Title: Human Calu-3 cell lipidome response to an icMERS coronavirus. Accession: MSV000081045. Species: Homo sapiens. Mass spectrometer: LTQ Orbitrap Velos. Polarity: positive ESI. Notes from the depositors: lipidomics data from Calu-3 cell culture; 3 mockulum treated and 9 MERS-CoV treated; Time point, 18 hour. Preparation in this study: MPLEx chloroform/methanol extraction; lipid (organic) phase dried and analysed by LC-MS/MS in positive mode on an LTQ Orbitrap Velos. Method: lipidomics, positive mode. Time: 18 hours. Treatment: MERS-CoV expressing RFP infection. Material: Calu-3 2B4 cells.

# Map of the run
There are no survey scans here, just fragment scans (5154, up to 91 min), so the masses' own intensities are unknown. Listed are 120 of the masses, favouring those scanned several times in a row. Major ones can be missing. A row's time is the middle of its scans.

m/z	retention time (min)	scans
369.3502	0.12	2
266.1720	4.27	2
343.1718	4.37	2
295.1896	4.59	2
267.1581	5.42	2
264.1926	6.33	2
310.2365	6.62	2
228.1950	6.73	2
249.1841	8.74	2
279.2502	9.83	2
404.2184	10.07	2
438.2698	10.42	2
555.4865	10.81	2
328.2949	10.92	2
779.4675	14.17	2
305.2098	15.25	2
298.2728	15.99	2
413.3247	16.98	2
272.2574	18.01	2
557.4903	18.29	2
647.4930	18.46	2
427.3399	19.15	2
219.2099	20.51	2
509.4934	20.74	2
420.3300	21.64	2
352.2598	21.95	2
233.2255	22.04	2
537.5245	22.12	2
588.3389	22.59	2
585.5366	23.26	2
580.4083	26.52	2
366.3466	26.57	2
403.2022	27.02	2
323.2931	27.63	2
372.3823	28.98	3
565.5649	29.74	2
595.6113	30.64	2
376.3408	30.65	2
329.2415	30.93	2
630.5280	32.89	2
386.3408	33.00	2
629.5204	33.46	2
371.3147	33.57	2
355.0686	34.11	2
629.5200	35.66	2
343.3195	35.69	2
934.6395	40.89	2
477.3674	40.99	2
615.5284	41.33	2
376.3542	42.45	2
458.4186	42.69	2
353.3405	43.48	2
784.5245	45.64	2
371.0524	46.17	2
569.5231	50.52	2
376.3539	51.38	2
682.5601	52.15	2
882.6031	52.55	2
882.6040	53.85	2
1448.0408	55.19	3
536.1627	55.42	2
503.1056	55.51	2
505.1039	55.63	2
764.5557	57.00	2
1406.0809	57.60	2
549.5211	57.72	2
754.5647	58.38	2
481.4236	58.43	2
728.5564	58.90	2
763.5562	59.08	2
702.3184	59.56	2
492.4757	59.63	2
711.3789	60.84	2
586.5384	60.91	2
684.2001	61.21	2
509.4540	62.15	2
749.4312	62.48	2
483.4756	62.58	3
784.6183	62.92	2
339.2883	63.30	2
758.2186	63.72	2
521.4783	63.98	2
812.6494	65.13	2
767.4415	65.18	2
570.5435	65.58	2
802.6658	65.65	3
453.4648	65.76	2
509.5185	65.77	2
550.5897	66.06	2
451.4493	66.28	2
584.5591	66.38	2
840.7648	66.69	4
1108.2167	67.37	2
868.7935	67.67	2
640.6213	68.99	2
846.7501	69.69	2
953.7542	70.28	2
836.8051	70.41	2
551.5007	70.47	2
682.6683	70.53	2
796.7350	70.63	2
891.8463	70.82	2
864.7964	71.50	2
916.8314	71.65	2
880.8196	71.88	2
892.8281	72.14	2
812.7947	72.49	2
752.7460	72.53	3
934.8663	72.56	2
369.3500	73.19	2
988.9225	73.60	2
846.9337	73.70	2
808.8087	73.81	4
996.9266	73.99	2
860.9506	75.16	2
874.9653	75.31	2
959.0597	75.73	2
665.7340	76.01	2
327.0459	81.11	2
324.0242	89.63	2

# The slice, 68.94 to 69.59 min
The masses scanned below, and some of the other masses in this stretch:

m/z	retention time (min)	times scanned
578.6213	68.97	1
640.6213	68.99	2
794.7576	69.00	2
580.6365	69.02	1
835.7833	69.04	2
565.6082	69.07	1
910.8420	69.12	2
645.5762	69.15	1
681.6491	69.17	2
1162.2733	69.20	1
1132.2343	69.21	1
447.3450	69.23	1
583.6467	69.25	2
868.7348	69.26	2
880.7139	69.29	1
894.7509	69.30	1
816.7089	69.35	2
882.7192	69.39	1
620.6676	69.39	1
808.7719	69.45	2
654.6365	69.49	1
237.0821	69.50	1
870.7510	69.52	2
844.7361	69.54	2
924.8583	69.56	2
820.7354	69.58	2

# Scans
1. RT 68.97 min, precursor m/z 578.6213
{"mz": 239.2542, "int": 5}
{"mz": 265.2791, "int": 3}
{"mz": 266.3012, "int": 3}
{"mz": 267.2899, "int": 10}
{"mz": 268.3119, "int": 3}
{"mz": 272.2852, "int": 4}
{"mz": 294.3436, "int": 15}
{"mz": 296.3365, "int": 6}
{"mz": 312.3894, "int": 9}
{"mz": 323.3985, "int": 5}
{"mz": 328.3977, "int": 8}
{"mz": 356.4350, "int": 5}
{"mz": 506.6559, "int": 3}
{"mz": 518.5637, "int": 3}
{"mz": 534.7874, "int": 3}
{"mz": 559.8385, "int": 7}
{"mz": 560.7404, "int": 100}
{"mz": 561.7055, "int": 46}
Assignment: The ion is C39H80NO+. A better scan would help confirm this.

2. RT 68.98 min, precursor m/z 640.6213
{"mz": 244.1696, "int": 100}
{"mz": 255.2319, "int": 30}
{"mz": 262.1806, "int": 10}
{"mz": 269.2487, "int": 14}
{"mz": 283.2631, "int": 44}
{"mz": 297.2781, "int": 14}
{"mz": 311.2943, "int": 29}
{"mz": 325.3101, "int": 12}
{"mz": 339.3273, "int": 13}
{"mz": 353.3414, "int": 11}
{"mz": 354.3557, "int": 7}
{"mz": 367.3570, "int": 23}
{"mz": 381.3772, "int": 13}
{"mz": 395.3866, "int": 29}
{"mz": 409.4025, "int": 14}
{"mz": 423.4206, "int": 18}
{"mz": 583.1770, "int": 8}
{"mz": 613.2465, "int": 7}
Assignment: The ion is C40H82NO4+. (p = 0.94) Class: Fatty Acyls.

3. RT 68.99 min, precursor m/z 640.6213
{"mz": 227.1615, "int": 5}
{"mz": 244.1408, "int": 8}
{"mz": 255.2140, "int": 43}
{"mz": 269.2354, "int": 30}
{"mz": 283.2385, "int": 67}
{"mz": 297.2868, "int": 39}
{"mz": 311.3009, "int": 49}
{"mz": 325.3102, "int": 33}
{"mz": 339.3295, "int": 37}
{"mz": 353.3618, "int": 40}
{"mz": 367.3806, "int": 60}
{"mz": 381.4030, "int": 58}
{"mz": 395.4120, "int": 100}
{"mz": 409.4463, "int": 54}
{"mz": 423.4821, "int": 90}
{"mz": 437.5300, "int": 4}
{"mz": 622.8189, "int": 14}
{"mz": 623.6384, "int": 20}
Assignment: Tentative composition C40H82NO4+.

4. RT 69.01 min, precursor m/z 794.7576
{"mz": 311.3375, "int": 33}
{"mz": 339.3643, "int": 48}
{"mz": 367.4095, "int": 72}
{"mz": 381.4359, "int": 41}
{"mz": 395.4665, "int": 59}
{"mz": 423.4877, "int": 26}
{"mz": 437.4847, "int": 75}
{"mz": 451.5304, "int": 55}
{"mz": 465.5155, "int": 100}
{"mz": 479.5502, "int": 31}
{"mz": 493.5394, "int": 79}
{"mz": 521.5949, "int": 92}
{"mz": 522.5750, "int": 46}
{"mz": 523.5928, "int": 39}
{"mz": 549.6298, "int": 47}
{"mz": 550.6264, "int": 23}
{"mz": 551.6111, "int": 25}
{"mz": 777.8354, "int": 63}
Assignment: Tentative composition C50H100NO5+.

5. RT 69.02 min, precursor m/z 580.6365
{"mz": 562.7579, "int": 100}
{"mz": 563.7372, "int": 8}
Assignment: Likely inorganic or metal-containing ion. (p = 0.80)

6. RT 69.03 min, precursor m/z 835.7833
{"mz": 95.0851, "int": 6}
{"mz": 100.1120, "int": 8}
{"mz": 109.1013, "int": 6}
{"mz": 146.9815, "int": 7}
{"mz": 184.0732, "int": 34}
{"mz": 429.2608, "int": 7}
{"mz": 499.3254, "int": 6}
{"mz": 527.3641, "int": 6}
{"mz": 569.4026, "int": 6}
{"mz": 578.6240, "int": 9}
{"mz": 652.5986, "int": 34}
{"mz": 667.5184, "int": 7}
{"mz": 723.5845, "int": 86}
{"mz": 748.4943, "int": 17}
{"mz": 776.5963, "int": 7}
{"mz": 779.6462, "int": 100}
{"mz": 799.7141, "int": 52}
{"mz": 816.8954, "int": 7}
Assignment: By mass alone: 109.1013 C8H13+, 100.1120 C6H14N+, 95.0851 C7H11+.

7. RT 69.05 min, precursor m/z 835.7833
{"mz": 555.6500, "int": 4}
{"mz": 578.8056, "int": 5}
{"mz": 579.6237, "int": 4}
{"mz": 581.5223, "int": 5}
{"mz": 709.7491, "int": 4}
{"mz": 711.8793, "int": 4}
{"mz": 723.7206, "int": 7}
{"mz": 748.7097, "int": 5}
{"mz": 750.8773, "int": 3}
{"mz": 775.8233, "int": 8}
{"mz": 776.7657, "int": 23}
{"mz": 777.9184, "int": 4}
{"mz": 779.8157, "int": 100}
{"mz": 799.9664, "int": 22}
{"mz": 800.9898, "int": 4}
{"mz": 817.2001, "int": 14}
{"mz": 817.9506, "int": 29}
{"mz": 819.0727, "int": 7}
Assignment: Tentative composition C52H103N2O5+. This ion alone may not settle the call.

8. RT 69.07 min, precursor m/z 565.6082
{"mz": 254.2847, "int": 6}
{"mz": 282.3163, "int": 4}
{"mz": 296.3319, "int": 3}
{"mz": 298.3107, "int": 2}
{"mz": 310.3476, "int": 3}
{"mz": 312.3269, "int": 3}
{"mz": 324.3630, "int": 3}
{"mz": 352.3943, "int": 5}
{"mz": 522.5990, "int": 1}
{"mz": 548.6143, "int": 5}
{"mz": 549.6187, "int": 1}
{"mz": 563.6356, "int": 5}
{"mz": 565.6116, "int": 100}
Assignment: The ion is C38H78NO+. What was isolated is the M+1 isotope of that ion. (p = 0.93)

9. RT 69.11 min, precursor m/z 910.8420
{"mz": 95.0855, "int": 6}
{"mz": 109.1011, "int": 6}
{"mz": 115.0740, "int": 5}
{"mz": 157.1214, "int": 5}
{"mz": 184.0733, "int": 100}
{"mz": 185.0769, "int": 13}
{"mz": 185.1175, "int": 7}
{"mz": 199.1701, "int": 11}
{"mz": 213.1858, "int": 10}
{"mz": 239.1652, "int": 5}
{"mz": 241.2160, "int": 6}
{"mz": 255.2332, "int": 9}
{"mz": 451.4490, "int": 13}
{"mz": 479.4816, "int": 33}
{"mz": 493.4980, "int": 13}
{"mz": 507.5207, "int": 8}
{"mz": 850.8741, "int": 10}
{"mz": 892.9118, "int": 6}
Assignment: By mass alone: 109.1011 C8H13+, 95.0855 C7H11+.

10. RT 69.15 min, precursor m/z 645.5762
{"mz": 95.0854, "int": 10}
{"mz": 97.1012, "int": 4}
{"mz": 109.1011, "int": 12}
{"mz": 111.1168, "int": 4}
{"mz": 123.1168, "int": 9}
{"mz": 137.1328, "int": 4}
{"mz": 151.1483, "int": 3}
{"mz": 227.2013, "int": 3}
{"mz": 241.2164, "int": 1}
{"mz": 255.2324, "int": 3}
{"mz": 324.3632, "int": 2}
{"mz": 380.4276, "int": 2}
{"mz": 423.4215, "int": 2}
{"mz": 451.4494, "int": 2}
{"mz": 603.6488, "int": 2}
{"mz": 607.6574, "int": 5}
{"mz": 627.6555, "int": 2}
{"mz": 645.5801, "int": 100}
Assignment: Tentative composition C40H78NaO4+. This ion alone may not settle the call. (p = 0.75)

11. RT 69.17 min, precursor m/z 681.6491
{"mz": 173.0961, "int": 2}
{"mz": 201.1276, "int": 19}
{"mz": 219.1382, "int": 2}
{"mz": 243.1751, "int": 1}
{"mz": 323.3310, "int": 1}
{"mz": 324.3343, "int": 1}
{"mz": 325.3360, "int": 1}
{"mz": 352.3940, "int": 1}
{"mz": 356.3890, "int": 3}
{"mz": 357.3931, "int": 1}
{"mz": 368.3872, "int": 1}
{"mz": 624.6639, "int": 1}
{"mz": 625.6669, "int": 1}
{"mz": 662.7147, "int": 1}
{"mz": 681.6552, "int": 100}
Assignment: Candidate ion formulas, none certain: C42H85N2O4+ 0.54; C47H85O2+ 0.19.

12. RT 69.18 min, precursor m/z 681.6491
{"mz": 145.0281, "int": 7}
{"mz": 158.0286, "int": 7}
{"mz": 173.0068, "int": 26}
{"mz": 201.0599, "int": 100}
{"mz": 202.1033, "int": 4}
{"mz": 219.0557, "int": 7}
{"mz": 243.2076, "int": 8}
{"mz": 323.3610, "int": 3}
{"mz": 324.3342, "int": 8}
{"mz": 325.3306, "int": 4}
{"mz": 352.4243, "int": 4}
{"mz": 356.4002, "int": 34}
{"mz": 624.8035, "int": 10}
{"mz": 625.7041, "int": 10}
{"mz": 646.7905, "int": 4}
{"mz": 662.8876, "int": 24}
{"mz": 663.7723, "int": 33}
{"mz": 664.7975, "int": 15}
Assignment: Tentative composition C42H85N2O4+. This ion alone may not settle the call.

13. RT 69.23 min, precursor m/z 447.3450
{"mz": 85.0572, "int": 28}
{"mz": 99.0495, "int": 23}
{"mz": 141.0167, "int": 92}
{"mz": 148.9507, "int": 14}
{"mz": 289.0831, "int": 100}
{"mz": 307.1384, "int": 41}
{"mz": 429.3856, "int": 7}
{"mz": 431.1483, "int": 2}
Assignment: Tentative composition C28H47O4+. A better scan would help confirm this. Some main peaks are unassigned, so the spectrum may be mixed.

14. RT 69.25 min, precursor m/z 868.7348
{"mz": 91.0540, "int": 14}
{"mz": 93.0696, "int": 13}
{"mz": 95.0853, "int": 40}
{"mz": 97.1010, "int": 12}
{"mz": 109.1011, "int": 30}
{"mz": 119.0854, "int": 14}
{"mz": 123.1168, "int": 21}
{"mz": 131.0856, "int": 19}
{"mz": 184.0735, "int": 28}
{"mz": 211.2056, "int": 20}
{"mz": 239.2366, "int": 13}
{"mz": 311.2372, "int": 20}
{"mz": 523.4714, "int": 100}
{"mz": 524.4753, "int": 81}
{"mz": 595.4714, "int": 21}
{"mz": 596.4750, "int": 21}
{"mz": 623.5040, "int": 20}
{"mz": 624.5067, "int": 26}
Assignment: Lipid: TG 52:6 (C55H94O6, [M+NH4]+). Only the total of carbons and double bonds is known.

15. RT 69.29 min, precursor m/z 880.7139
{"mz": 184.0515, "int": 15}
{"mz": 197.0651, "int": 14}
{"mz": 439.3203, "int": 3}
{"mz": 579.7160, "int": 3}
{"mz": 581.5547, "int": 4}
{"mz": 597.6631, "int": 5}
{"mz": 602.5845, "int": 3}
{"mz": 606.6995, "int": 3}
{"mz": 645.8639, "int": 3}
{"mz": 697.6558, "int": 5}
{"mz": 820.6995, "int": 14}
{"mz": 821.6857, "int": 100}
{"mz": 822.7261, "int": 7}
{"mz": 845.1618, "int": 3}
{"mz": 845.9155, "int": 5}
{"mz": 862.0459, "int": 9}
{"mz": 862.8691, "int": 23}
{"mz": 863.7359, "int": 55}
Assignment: Tentative composition C52H99NO7P+. A better scan would help confirm this.

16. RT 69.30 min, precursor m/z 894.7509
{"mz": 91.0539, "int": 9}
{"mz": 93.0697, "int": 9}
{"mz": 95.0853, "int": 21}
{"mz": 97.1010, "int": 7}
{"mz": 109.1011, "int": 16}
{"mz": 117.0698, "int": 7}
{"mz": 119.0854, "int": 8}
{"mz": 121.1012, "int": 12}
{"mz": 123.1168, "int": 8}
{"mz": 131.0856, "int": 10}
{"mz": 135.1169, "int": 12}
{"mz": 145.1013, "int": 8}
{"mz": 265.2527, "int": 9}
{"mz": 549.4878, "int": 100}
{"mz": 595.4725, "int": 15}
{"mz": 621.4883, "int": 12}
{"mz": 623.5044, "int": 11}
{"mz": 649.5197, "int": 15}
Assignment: [M+NH4]+ of TG 54:7, C57H96O6 (rule-based lipid annotation). Only the total of carbons and double bonds is known.

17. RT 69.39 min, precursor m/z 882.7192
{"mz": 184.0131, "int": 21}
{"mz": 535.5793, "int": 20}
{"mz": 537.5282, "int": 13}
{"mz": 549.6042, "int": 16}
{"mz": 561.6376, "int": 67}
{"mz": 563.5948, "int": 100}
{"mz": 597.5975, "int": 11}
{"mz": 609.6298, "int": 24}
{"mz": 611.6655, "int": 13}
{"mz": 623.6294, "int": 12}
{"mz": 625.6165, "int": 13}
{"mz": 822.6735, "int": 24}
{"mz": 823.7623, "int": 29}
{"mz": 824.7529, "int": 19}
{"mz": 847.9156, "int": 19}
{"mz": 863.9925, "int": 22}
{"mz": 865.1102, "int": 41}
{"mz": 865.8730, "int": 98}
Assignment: Tentative composition C52H99NO7P+. What was isolated is the M+2 isotope of that ion.

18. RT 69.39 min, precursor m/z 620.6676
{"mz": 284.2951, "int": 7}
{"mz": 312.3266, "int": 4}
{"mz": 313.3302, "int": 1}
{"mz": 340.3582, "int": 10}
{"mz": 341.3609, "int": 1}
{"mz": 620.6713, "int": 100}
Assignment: Tentative composition C42H86NO+. (p = 0.67)

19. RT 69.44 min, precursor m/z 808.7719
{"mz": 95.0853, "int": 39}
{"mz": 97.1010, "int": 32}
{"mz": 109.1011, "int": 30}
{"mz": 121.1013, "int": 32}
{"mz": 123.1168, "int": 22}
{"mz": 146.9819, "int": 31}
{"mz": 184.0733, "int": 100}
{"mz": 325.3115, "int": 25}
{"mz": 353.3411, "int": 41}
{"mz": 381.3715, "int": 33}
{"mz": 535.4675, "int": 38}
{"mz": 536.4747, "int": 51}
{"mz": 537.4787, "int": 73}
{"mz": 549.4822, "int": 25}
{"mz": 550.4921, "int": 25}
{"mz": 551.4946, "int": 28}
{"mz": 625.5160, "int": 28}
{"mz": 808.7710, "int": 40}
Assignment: By mass alone: 123.1168 C9H15+, 121.1013 C9H13+, 109.1011 C8H13+, 97.1010 C7H13+, 95.0853 C7H11+.

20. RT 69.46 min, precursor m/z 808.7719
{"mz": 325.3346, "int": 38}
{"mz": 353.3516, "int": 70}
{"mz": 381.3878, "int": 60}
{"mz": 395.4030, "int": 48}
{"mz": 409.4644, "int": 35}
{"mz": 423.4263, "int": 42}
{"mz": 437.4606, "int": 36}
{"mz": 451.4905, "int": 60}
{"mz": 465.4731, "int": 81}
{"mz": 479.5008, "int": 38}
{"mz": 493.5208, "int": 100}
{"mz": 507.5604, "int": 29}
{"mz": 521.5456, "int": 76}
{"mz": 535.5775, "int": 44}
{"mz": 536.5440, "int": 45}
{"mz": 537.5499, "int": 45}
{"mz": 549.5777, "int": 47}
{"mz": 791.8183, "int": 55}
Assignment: Tentative composition C51H102NO5+.

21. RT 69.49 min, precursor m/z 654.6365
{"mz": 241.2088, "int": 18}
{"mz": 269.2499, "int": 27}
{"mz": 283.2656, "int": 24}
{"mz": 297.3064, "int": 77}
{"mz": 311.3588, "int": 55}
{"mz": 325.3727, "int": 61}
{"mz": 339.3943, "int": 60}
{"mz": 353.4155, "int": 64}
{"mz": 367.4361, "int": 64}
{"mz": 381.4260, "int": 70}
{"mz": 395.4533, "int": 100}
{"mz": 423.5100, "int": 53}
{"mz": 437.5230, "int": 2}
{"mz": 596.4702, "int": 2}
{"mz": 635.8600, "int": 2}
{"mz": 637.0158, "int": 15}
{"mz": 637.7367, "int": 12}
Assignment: Tentative composition C41H84NO4+. Some main peaks are unassigned, so the spectrum may be mixed.

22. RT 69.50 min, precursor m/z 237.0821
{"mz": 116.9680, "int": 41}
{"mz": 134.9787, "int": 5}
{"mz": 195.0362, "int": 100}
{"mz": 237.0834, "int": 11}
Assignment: Likely inorganic or metal-containing ion. (p = 0.93)

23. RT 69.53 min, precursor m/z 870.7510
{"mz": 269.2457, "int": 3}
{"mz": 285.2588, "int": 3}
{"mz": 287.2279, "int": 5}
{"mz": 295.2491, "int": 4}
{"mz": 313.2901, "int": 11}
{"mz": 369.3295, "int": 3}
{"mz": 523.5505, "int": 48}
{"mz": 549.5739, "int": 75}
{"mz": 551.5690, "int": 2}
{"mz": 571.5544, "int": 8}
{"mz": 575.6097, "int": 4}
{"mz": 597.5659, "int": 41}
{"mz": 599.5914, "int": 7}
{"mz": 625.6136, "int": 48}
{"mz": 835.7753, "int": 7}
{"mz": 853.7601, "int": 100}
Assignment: Tentative composition C55H100NO6+.

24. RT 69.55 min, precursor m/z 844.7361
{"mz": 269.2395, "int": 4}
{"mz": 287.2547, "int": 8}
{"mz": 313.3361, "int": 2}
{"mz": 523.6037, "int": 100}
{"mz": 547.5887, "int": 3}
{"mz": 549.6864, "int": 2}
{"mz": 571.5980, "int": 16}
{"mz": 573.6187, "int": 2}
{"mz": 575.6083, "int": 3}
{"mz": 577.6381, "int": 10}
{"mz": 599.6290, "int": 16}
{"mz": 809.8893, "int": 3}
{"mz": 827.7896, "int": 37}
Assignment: Tentative composition C53H98NO6+.

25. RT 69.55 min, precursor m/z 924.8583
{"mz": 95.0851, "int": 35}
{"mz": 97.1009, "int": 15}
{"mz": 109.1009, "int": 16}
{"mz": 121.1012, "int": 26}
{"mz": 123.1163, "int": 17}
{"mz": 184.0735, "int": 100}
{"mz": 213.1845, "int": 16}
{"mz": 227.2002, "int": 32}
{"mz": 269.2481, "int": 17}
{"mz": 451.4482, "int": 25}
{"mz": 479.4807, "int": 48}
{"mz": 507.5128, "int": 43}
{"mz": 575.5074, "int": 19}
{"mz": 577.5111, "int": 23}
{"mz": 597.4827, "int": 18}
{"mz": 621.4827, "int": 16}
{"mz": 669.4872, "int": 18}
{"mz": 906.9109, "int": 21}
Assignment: By mass alone: 123.1163 C9H15+, 121.1012 C9H13+, 109.1009 C8H13+, 97.1009 C7H13+, 95.0851 C7H11+.

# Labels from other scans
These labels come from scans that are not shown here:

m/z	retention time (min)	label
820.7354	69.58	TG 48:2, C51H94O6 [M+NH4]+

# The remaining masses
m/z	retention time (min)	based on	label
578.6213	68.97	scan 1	probably C39H80NO+
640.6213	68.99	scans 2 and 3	C40H82NO4+
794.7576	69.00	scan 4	tentatively C50H100NO5+
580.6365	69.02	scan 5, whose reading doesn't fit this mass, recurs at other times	unknown (perhaps background, or a peak's tail)
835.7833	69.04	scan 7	tentatively C52H103N2O5+
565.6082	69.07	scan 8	perhaps an isotope peak of C38H78NO+
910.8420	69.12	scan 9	unknown
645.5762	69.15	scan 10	tentatively C40H78NaO4+
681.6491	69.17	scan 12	tentatively C42H85N2O4+
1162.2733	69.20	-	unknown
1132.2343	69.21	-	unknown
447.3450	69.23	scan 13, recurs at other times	tentatively C28H47O4+ (the spectrum may be mixed) (perhaps background, or a peak's tail)
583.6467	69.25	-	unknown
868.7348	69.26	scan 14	TG 52:6, C55H94O6 [M+NH4]+
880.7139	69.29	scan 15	tentatively C52H99NO7P+
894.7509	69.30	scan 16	TG 54:7, C57H96O6 [M+NH4]+
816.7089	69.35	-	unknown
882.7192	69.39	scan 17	perhaps an isotope peak of C52H99NO7P+
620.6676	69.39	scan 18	tentatively C42H86NO+
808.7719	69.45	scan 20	tentatively C51H102NO5+
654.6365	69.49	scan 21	tentatively C41H84NO4+ (the spectrum may be mixed)
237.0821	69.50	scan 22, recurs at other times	probably an inorganic or metal-containing ion (perhaps background, or a peak's tail)
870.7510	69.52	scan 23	tentatively C55H100NO6+
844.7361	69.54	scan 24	tentatively C53H98NO6+
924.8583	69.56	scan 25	unknown